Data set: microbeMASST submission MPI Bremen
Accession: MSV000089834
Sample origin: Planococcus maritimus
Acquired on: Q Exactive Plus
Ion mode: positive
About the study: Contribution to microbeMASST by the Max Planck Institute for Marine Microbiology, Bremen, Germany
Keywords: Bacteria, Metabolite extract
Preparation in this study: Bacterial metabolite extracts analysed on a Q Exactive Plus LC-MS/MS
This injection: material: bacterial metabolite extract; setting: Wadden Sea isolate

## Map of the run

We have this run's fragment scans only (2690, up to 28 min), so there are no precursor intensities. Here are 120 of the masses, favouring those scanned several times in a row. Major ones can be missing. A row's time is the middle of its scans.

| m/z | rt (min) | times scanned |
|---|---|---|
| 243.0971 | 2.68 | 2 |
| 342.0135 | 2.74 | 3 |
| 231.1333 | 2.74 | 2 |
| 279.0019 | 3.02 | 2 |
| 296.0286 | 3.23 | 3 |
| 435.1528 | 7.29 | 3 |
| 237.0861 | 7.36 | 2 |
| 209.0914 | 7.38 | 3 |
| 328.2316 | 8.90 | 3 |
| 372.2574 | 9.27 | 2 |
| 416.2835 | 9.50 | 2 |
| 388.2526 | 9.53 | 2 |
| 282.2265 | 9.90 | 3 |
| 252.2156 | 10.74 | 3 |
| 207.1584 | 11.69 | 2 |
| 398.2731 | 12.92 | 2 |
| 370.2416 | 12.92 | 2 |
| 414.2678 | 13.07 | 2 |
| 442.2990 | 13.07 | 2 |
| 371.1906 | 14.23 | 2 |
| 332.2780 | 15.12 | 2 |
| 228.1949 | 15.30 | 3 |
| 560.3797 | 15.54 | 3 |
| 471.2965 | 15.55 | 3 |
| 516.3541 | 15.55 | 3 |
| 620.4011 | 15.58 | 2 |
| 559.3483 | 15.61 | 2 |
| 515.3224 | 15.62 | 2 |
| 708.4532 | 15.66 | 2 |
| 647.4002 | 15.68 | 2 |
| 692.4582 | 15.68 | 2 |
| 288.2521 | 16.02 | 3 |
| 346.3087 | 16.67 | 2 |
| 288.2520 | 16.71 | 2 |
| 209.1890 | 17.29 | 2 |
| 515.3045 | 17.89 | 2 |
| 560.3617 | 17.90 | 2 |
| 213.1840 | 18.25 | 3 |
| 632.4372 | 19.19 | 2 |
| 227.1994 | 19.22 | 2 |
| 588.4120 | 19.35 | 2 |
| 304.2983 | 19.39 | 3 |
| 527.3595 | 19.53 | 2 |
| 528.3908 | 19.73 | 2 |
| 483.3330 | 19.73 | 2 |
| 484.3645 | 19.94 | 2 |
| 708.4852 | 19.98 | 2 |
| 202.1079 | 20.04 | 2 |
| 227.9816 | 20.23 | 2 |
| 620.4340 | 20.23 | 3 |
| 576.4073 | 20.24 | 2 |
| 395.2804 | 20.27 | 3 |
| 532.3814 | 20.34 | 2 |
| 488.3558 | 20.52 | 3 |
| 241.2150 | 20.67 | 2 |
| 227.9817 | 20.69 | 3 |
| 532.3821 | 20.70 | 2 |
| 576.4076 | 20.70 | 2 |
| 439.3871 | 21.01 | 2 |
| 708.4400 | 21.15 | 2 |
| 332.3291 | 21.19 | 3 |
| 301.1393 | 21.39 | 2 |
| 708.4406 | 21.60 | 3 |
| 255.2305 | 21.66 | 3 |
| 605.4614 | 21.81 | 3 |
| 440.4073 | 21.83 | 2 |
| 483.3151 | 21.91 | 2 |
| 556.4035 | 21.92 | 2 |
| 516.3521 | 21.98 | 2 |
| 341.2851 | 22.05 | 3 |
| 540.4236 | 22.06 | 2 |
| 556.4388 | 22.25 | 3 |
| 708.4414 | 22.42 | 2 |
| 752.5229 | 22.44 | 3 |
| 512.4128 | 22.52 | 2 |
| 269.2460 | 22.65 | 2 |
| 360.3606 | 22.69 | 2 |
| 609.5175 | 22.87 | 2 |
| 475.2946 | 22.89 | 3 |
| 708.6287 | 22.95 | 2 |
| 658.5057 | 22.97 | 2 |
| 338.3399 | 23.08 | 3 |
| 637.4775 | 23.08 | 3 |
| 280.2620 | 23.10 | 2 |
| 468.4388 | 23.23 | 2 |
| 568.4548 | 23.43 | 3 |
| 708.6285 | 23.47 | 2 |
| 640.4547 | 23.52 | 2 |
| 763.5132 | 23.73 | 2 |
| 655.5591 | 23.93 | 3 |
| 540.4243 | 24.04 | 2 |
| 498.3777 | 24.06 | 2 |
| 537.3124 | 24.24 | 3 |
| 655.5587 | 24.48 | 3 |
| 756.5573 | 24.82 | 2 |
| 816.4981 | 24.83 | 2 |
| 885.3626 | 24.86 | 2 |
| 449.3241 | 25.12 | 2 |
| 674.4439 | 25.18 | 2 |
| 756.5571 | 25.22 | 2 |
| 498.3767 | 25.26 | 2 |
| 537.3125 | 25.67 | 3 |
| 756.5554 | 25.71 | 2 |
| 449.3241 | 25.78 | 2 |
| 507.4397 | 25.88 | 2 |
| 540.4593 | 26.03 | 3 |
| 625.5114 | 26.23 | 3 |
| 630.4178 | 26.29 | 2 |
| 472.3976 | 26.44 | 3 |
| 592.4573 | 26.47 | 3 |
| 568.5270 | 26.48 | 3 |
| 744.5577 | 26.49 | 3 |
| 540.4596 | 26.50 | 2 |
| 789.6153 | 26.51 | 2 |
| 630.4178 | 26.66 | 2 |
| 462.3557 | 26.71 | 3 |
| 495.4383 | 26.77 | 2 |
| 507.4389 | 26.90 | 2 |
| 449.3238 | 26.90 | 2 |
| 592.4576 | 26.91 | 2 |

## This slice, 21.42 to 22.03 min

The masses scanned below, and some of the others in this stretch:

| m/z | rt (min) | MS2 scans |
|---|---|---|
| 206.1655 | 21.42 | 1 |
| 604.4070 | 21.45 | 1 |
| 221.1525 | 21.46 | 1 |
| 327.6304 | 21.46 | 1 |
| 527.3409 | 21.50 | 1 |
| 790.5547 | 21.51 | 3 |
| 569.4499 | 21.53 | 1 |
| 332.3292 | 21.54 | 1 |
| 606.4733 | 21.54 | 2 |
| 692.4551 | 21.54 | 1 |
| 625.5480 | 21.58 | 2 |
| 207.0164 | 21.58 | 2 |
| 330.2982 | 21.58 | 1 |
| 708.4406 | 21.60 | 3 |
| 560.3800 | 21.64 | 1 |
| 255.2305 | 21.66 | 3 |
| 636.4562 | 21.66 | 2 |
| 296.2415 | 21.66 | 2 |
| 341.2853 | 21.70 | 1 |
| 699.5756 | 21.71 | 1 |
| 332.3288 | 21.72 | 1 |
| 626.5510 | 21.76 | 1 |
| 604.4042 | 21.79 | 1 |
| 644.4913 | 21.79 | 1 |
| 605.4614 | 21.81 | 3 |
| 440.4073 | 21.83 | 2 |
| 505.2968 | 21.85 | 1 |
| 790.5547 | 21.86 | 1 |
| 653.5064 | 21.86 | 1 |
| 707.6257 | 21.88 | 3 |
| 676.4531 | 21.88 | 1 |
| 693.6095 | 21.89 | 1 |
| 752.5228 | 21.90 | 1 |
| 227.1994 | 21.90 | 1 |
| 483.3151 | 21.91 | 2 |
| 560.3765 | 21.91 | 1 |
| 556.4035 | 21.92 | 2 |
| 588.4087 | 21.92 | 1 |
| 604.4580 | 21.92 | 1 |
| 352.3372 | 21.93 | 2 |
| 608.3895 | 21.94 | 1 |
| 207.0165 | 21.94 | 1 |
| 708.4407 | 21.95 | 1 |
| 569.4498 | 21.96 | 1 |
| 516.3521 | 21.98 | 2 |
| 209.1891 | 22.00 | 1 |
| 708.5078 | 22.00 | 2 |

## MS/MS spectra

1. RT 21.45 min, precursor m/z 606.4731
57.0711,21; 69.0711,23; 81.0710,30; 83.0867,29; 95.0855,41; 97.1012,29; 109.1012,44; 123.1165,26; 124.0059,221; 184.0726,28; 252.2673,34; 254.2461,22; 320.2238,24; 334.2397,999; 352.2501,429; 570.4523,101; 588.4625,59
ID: C33H68NO6S+; most likely C33H67NO6S as [M+H]+. No structure assigned. Likely class: Fatty Acyls.
Ranked candidates for C33H67NO6S [M+H]+: CC(C)CCCCCCCCCCCC(O)C(=O)NC(CS(=O)(=O)O)C(O)CCCCCCCCCCCC(C)C (in silico) 0.07; CCCCCCCCCCCCCCC(O)C(=O)NC(CS(=O)(=O)O)C(O)CCCCCCCCCCCCCC 0.04; none of these 0.89
Peak formulas, by exact mass: 588.4625 = C33H66NO5S+ (loss of H2O); 570.4523 = C33H64NO4S+ (loss of 2 H2O); 352.2501 = C17H38NO4S+; 334.2397 = C17H36NO3S+; 124.0059 = C2H6NO3S+; 109.1012 = C8H13+; 95.0855 = C7H11+

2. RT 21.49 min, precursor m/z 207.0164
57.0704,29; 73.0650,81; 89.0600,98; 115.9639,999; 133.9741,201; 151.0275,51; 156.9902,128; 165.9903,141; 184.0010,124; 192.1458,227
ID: Reads as inorganic or metal-containing ion.

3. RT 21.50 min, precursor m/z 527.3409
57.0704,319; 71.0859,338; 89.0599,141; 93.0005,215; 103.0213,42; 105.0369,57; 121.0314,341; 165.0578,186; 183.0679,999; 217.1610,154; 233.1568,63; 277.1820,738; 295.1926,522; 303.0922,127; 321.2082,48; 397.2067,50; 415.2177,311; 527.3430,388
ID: Ion formula probably C26H55O6S2+.
Peak formulas, by exact mass: 527.3430 = C26H55O6S2+ (precursor); 415.2177 = C18H39O6S2+; 397.2067 = C18H37O5S2+; 321.2082 = C16H33O4S+; 303.0922 = C10H23O6S2+; 295.1926 = C14H31O4S+; 277.1820 = C14H29O3S+; 233.1568 = C12H25O2S+; 217.1610 = C12H25OS+; 183.0679 = C6H15O4S+; 165.0578 = C6H13O3S+; 121.0314 = C4H9O2S+; 105.0369 = C4H9OS+; 103.0213 = C4H7OS+; 93.0005 = C2H5O2S+; 71.0859 = C5H11+; 57.0704 = C4H9+

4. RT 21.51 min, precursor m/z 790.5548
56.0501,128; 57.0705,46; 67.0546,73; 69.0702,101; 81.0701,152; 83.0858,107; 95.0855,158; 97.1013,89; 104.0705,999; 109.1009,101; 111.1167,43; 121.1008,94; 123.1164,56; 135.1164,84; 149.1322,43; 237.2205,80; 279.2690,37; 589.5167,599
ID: Probably PS 36:1, C42H80NO10P, as [M+H]+.
Peak formulas, by exact mass: 589.5167 = C38H69O4+; 237.2205 = C16H29O+; 149.1322 = C11H17+; 135.1164 = C10H15+; 123.1164 = C9H15+; 121.1008 = C9H13+; 111.1167 = C8H15+; 109.1009 = C8H13+; 104.0705 = C4H10NO2+; 97.1013 = C7H13+; 95.0855 = C7H11+; 83.0858 = C6H11+; 81.0701 = C6H9+; 69.0702 = C5H9+; 67.0546 = C5H7+; 57.0705 = C4H9+; 56.0501 = C3H6N+

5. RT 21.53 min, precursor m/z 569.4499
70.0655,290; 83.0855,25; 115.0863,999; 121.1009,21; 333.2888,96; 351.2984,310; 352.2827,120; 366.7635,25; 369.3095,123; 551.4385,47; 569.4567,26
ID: C32H61N2O6+; most likely C32H60N2O6 as [M+H]+. No structure assigned. Likely class: Carboxylic acids and derivatives.
Peak formulas, by exact mass: 569.4567 = C32H61N2O6+ (precursor); 369.3095 = C21H41N2O3+; 333.2888 = C21H37N2O+; 115.0863 = C5H11N2O+; 70.0655 = C4H8N+

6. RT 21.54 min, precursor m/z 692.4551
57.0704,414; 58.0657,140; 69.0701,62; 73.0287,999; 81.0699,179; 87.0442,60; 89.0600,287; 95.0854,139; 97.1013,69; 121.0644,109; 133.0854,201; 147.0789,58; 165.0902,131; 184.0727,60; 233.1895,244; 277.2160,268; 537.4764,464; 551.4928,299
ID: The ion is C35H66NO12+.
Peak formulas, by exact mass: 277.2160 = C18H29O2+; 233.1895 = C16H25O+; 165.0902 = C10H13O2+; 133.0854 = C6H13O3+; 121.0644 = C8H9O+; 97.1013 = C7H13+; 95.0854 = C7H11+; 89.0600 = C4H9O2+; 87.0442 = C4H7O2+; 81.0699 = C6H9+; 73.0287 = C3H5O2+; 69.0701 = C5H9+; 57.0704 = C4H9+

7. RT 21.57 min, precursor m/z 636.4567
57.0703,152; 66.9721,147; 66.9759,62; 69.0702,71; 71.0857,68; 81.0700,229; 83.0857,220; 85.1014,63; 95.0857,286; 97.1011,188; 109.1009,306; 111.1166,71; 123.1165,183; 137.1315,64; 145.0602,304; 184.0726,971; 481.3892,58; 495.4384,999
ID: The ion is C33H67NO8P+. Likely class: Glycerophospholipids.
Peak formulas, by exact mass: 495.4384 = C31H59O4+; 481.3892 = C29H53O5+; 184.0726 = C5H15NO4P+; 137.1315 = C10H17+; 123.1165 = C9H15+; 111.1166 = C8H15+; 109.1009 = C8H13+; 97.1011 = C7H13+; 95.0857 = C7H11+; 85.1014 = C6H13+; 83.0857 = C6H11+; 81.0700 = C6H9+; 71.0857 = C5H11+; 69.0702 = C5H9+; 57.0703 = C4H9+

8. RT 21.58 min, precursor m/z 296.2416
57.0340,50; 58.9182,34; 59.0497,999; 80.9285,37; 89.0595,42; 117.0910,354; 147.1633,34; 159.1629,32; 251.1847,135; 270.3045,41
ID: C14H34NO5+; most likely C14H30O5 as [M+NH4]+. No structure assigned.
Ranked candidates for C14H30O5 [M+NH4]+: CCOCC(C)OCC(C)OCC(C)OCC(C)O 0.27; 2-[2-[2-(2-ethoxypropoxy)propoxy]propoxy]propan-1-ol, CCOC(C)COC(C)COC(C)COC(C)CO 0.08; CCOCCCOCCCOCCCOCCCO (in silico) 0.03; none of these 0.62
Peak formulas, by exact mass: 251.1847 = C12H27O5+ (loss of C2H7N); 117.0910 = C6H13O2+; 89.0595 = C4H9O2+; 59.0497 = C3H7O+; 57.0340 = C3H5O+

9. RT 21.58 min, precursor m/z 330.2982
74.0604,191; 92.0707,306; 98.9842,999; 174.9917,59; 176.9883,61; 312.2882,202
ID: Ion formula probably C19H40NO3+. A better scan would help confirm this. Much of the strong signal is not assigned to this ion.

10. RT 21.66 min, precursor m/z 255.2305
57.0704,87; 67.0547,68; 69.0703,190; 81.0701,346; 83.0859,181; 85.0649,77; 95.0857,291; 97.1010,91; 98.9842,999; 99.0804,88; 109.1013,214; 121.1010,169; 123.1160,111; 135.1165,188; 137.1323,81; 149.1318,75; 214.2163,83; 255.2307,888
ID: The ion is C16H31O2+.
Peak formulas, by exact mass: 255.2307 = C16H31O2+ (precursor); 137.1323 = C10H17+; 135.1165 = C10H15+; 123.1160 = C9H15+; 121.1010 = C9H13+; 109.1013 = C8H13+; 99.0804 = C6H11O+; 97.1010 = C7H13+; 95.0857 = C7H11+; 85.0649 = C5H9O+; 83.0859 = C6H11+; 81.0701 = C6H9+; 69.0703 = C5H9+; 67.0547 = C5H7+; 57.0704 = C4H9+

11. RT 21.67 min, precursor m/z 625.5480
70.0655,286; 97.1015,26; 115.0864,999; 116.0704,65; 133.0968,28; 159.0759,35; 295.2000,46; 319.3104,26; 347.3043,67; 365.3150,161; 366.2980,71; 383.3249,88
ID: C37H73N2O5+; most likely C37H72N2O5 as [M+H]+. No structure assigned. Likely class: Carboxylic acids and derivatives.
Ranked candidates for C37H72N2O5 [M+H]+: Ornithine-containing lipid, CC(C)CCCCCCCCCCCC(=O)OC(CCCCCCCCCCCC(C)C)CC(=O)NC(CCCN)C(=O)O 0.19; CCCCCCCCCCCCCCC(CC(=O)NC(CCCN)C(=O)O)OC(=O)CCCCCCCCCCCC(C)C (in silico) 0.05; none of these 0.76
Peak formulas, by exact mass: 383.3249 = C22H43N2O3+; 365.3150 = C22H41N2O2+; 295.2000 = C16H27N2O3+; 116.0704 = C5H10NO2+; 115.0864 = C5H11N2O+; 70.0655 = C4H8N+

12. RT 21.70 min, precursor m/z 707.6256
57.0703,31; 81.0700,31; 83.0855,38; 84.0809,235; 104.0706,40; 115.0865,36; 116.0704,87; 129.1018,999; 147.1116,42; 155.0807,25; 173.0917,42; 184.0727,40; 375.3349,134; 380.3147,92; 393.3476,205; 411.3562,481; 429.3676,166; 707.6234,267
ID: Ion formula probably C43H83N2O5+.
Peak formulas, by exact mass: 707.6234 = C43H83N2O5+ (precursor); 429.3676 = C24H49N2O4+; 411.3562 = C24H47N2O3+; 393.3476 = C24H45N2O2+; 380.3147 = C23H42NO3+; 173.0917 = C7H13N2O3+; 147.1116 = C6H15N2O2+; 129.1018 = C6H13N2O+; 116.0704 = C5H10NO2+; 84.0809 = C5H10N+

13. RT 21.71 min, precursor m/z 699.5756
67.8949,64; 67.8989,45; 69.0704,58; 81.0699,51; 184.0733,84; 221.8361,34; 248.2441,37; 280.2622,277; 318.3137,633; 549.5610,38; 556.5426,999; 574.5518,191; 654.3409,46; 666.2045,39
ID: Low-mass fragments fit 81.0699 C6H9+, 69.0704 C5H9+.

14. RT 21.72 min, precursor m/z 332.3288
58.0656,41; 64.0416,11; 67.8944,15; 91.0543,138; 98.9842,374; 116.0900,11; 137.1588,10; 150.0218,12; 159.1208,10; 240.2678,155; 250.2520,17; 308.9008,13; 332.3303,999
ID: Low-mass fragments fit 91.0543 C7H7+, 58.0656 C3H8N+. Commonly read as 91.0543 (benzyl or tropylium), though other structures fit.

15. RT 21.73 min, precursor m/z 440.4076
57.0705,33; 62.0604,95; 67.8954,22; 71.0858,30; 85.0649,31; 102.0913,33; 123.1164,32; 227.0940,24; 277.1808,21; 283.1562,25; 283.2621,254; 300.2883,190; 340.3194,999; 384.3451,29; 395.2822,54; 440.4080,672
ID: C27H54NO3+; most likely C27H53NO3 as [M+H]+. No structure assigned. Likely class: Fatty Acyls.
Ranked candidates for C27H53NO3 [M+H]+: CCCCCCCCCCCCCCCC(=O)OCCN1C(C)(C)CC(O)CC1(C)C (in silico) 0.20; none of these 0.80
Peak formulas, by exact mass: 440.4080 = C27H54NO3+ (precursor); 340.3194 = C21H42NO2+; 300.2883 = C18H38NO2+; 283.2621 = C18H35O2+; 62.0604 = C2H8NO+

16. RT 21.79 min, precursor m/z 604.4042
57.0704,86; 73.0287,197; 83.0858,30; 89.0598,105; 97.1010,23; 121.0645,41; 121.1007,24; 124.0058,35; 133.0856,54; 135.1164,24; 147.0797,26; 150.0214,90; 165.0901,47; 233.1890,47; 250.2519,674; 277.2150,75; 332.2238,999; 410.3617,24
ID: Ion formula probably C31H58NO10+. A better scan would help confirm this.

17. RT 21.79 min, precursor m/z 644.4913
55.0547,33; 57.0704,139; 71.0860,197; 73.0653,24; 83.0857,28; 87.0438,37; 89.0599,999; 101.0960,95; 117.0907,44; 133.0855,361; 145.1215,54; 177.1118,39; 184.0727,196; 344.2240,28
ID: Tentatively CCCCCCCCCCCCOCCOCCOCCOCCOCCOCCOCCOCCOCCOCCO or a related isomer (C32H66O11, [M+NH4]+). Likely class: Organooxygen compounds.
Peak formulas, by exact mass: 145.1215 = C8H17O2+; 133.0855 = C6H13O3+; 117.0907 = C6H13O2+; 101.0960 = C6H13O+; 89.0599 = C4H9O2+; 71.0860 = C5H11+; 57.0704 = C4H9+

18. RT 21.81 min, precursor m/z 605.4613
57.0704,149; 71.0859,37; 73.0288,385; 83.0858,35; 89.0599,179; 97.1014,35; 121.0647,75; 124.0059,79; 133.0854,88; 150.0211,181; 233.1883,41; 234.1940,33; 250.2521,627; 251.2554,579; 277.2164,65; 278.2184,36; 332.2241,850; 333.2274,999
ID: Low-mass fragments fit 133.0854 C6H13O3+, 121.0647 C8H9O+, 89.0599 C4H9O2+, 73.0288 C3H5O2+, 57.0704 C4H9+. Commonly read as 89.0599 (polyethylene glycol unit), though other structures fit.

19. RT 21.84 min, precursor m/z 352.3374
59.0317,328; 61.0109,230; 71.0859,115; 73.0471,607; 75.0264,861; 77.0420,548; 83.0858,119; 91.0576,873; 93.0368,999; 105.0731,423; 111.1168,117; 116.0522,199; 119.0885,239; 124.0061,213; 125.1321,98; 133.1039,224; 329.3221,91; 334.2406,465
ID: Low-mass fragments fit 125.1321 C9H17+, 111.1168 C8H15+, 83.0858 C6H11+, 71.0859 C5H11+.

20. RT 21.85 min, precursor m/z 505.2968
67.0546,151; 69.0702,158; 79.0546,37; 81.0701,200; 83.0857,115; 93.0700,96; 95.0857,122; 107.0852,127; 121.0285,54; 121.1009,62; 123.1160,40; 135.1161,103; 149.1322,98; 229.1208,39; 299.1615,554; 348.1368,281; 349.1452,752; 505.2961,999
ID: Low-mass fragments fit 149.1322 C11H17+, 135.1161 C10H15+, 121.1009 C9H13+, 107.0852 C8H11+, 95.0857 C7H11+, 93.0700 C7H9+, 83.0857 C6H11+, 81.0701 C6H9+, 69.0702 C5H9+, 67.0546 C5H7+.

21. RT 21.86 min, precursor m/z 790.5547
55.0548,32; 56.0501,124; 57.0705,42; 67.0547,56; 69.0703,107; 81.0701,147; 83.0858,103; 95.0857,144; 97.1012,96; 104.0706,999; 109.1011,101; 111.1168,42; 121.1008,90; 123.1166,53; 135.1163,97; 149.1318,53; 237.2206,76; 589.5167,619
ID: Probably PS 36:1, C42H80NO10P, as [M+H]+.
Peak formulas, by exact mass: 589.5167 = C38H69O4+; 237.2206 = C16H29O+; 149.1318 = C11H17+; 135.1163 = C10H15+; 123.1166 = C9H15+; 121.1008 = C9H13+; 111.1168 = C8H15+; 109.1011 = C8H13+; 104.0706 = C4H10NO2+; 97.1012 = C7H13+; 95.0857 = C7H11+; 83.0858 = C6H11+; 81.0701 = C6H9+; 69.0703 = C5H9+; 67.0547 = C5H7+; 57.0705 = C4H9+; 56.0501 = C3H6N+

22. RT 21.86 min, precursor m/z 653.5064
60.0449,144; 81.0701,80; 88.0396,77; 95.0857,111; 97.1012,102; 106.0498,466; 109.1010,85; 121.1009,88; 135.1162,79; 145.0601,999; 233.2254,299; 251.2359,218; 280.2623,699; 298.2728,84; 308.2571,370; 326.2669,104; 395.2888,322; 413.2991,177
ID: Tentatively CCCCCC=CCCCCCCCC(=O)OC(CCCCCCCC)CCCCCCCC(=O)NCC(=O)NC(CO)C(=O)O or a related isomer (C37H68N2O7, [M+H]+). Likely class: Carboxylic acids and derivatives.
Peak formulas, by exact mass: 413.2991 = C22H41N2O5+; 395.2888 = C22H39N2O4+; 308.2571 = C19H34NO2+; 298.2728 = C18H36NO2+; 280.2623 = C18H34NO+; 251.2359 = C17H31O+; 233.2254 = C17H29+; 145.0601 = C5H9N2O3+; 135.1162 = C10H15+; 121.1009 = C9H13+; 109.1010 = C8H13+; 106.0498 = C3H8NO3+; 97.1012 = C7H13+; 95.0857 = C7H11+; 88.0396 = C3H6NO2+; 81.0701 = C6H9+; 60.0449 = C2H6NO+

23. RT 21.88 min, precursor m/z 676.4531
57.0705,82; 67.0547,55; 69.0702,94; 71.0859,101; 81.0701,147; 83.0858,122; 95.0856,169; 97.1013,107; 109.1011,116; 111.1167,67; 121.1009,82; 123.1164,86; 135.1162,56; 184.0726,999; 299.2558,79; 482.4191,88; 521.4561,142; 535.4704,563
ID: Low-mass fragments fit 135.1162 C10H15+, 123.1164 C9H15+, 121.1009 C9H13+, 111.1167 C8H15+, 109.1011 C8H13+, 97.1013 C7H13+, 95.0856 C7H11+, 83.0858 C6H11+, 81.0701 C6H9+, 71.0859 C5H11+, 69.0702 C5H9+, 67.0547 C5H7+.

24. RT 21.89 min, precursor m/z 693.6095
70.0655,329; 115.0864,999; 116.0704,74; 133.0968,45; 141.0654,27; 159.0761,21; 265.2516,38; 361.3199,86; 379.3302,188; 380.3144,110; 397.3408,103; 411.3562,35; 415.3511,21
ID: C42H81N2O5+; most likely C42H80N2O5 as [M+H]+. No structure assigned. Likely class: Carboxylic acids and derivatives.
Ranked candidates for C42H80N2O5 [M+H]+: CCCCCCCCCCCCCCCC(CC(=O)NC(CCCN)C(=O)O)OC(=O)CCCCCCCCCC1CC1CCCCCC 0.24; CCCCCCCCCC=CCCCCCCCC(=O)OC(CCCCCCCCC)CCCCCCCC(=O)NC(CCCN)C(=O)O 0.03; CCCCCCCCC=CCCCCCCCCC(=O)OC(CCCCCCCCCCCCCCC)CC(=O)NC(CCCN)C(=O)O (in silico) 0.03; none of these 0.70
Peak formulas, by exact mass: 397.3408 = C23H45N2O3+; 380.3144 = C23H42NO3+; 379.3302 = C23H43N2O2+; 361.3199 = C23H41N2O+; 133.0968 = C5H13N2O2+; 116.0704 = C5H10NO2+; 115.0864 = C5H11N2O+; 70.0655 = C4H8N+

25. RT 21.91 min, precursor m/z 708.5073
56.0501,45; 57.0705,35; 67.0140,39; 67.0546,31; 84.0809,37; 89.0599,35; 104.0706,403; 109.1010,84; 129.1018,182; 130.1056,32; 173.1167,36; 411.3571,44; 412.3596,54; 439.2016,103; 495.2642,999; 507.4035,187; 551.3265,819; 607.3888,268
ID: Low-mass fragments fit 129.1018 C6H13N2O+, 109.1010 C8H13+, 104.0706 C4H10NO2+.

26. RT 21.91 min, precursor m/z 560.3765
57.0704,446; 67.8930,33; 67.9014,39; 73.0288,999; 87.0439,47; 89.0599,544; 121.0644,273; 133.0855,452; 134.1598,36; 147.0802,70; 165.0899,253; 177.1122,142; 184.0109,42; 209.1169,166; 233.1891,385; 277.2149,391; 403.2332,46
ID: C29H54NO9+; most likely C29H50O9 as [M+NH4]+. No structure assigned. Likely class: Benzene and substituted derivatives.
Ranked candidates for C29H50O9 [M+NH4]+: CC(C)(C)CC(C)(C)c1ccc(OCCOCCOCCOCCOCCOCCOCCOC=O)cc1 (in silico) 0.16; none of these 0.84
Peak formulas, by exact mass: 403.2332 = C20H35O8+; 277.2149 = C18H29O2+; 233.1891 = C16H25O+; 209.1169 = C12H17O3+; 177.1122 = C8H17O4+; 165.0899 = C10H13O2+; 147.0802 = C10H11O+; 133.0855 = C6H13O3+; 121.0644 = C8H9O+; 89.0599 = C4H9O2+; 87.0439 = C4H7O2+; 73.0288 = C3H5O2+; 57.0704 = C4H9+

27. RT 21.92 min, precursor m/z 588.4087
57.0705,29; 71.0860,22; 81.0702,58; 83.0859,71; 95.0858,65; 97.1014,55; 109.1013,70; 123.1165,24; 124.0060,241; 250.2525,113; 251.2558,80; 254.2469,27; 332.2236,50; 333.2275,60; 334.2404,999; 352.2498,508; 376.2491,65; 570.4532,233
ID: Low-mass fragments fit 109.1013 C8H13+, 97.1014 C7H13+, 95.0858 C7H11+, 83.0859 C6H11+, 81.0702 C6H9+.

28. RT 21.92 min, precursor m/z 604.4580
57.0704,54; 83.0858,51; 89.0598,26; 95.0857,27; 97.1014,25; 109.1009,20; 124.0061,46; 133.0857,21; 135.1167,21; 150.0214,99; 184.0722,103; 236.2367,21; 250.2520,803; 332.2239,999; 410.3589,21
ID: C33H66NO6S+; most likely C33H65NO6S as [M+H]+. No structure assigned. Likely class: Fatty Acyls.
Ranked candidates for C33H65NO6S [M+H]+: CC(C)CCCCCCCCCC=CC(O)C(CS(=O)(=O)O)NC(=O)C(O)CCCCCCCCCCCC(C)C (in silico) 0.19; CCCCCCCCCCCCC=CC(O)C(CS(=O)(=O)O)NC(=O)C(O)CCCCCCCCCCCCCC 0.07; none of these 0.74
Peak formulas, by exact mass: 332.2239 = C17H34NO3S+; 250.2520 = C17H32N+; 150.0214 = C4H8NO3S+; 124.0061 = C2H6NO3S+; 83.0858 = C6H11+; 57.0704 = C4H9+

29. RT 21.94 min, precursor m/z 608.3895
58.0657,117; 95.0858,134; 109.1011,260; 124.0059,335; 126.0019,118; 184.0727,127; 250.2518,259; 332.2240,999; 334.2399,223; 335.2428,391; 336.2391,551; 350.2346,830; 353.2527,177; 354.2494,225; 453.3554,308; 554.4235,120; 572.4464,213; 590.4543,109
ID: The ion is C30H59NO9P+. A better scan would help confirm this.

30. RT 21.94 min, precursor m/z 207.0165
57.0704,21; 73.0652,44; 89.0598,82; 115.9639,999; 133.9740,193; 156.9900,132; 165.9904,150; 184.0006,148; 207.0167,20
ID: Reads as inorganic or metal-containing ion.

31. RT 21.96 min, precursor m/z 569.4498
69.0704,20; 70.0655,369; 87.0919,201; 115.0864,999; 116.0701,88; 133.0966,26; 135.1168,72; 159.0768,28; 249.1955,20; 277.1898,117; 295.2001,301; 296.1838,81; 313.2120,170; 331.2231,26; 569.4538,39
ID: C32H61N2O6+; most likely C32H60N2O6 as [M+H]+. No structure assigned. Likely class: Carboxylic acids and derivatives.
Peak formulas, by exact mass: 569.4538 = C32H61N2O6+ (precursor); 313.2120 = C16H29N2O4+; 295.2001 = C16H27N2O3+; 277.1898 = C16H25N2O2+; 135.1168 = C10H15+; 116.0701 = C5H10NO2+; 115.0864 = C5H11N2O+; 87.0919 = C4H11N2+; 70.0655 = C4H8N+

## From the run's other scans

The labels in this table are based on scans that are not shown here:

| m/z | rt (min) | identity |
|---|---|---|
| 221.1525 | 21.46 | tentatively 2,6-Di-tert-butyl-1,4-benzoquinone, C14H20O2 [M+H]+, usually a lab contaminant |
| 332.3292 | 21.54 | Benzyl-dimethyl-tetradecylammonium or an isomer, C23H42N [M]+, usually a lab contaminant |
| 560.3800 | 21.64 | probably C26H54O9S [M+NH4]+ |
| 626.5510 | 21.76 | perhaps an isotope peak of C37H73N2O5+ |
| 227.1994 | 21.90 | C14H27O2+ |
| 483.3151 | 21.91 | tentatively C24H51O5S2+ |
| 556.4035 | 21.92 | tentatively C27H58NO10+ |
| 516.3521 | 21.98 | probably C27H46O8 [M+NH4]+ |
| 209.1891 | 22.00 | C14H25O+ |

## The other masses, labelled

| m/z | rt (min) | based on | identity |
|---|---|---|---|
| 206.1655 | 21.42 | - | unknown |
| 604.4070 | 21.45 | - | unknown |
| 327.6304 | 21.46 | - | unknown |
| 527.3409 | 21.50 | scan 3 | tentatively C26H55O6S2+ |
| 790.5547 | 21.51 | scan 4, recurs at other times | likely PS 36:1, C42H80NO10P [M+H]+ (perhaps background, or a peak's tail) |
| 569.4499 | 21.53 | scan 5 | probably C32H60N2O6 [M+H]+ |
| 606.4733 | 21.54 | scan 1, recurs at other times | probably C33H67NO6S [M+H]+ (perhaps background, or a peak's tail) |
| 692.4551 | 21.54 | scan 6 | C35H66NO12+ |
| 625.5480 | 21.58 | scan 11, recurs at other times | probably C37H72N2O5 [M+H]+ (perhaps background, or a peak's tail) |
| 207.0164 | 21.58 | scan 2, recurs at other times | probably an inorganic or metal-containing ion (perhaps background, or a peak's tail) |
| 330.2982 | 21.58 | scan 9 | tentatively C19H40NO3+ (the spectrum may be mixed) |
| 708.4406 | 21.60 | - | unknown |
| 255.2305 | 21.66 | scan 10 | C16H31O2+ |
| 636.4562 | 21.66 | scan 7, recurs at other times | C33H67NO8P+ (perhaps background, or a peak's tail) |
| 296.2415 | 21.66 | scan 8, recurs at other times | probably C14H30O5 [M+NH4]+ (perhaps background, or a peak's tail) |
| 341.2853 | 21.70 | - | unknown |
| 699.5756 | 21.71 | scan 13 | unknown |
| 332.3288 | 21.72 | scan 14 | unknown |
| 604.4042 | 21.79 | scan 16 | tentatively C31H58NO10+ |
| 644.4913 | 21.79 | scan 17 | tentatively CCCCCCCCCCCCOCCOCCOCCOCCOCCOCCOCCOCCOCCOCCO or an isomer, C32H66O11 [M+NH4]+, usually a lab contaminant |
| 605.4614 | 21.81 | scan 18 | unknown |
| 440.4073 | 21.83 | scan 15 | probably C27H53NO3 [M+H]+ |
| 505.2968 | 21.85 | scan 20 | unknown |
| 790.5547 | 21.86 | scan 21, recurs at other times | likely PS 36:1, C42H80NO10P [M+H]+ (perhaps background, or a peak's tail) |
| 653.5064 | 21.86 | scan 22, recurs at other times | tentatively CCCCCC=CCCCCCCCC(=O)OC(CCCCCCCC)CCCCCCCC(=O)NCC(=O)NC(CO)C(=O)O or an isomer, C37H68N2O7 [M+H]+ (perhaps background, or a peak's tail) |
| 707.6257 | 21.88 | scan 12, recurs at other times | tentatively C43H83N2O5+ (perhaps background, or a peak's tail) |
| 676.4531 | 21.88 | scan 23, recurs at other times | unknown (perhaps background, or a peak's tail) |
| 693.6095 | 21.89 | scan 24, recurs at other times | probably C42H80N2O5 [M+H]+ (perhaps background, or a peak's tail) |
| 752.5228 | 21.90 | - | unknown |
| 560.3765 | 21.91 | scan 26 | probably C29H50O9 [M+NH4]+ |
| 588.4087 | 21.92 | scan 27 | unknown |
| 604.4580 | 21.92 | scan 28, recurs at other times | probably C33H65NO6S [M+H]+ (perhaps background, or a peak's tail) |
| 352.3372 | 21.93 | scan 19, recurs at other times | unknown (perhaps background, or a peak's tail) |
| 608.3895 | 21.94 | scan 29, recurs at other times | probably C30H59NO9P+ (perhaps background, or a peak's tail) |
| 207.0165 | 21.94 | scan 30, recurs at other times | probably an inorganic or metal-containing ion (perhaps background, or a peak's tail) |
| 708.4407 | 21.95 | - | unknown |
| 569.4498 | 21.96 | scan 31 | probably C32H60N2O6 [M+H]+ |
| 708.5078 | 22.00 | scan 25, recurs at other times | unknown (perhaps background, or a peak's tail) |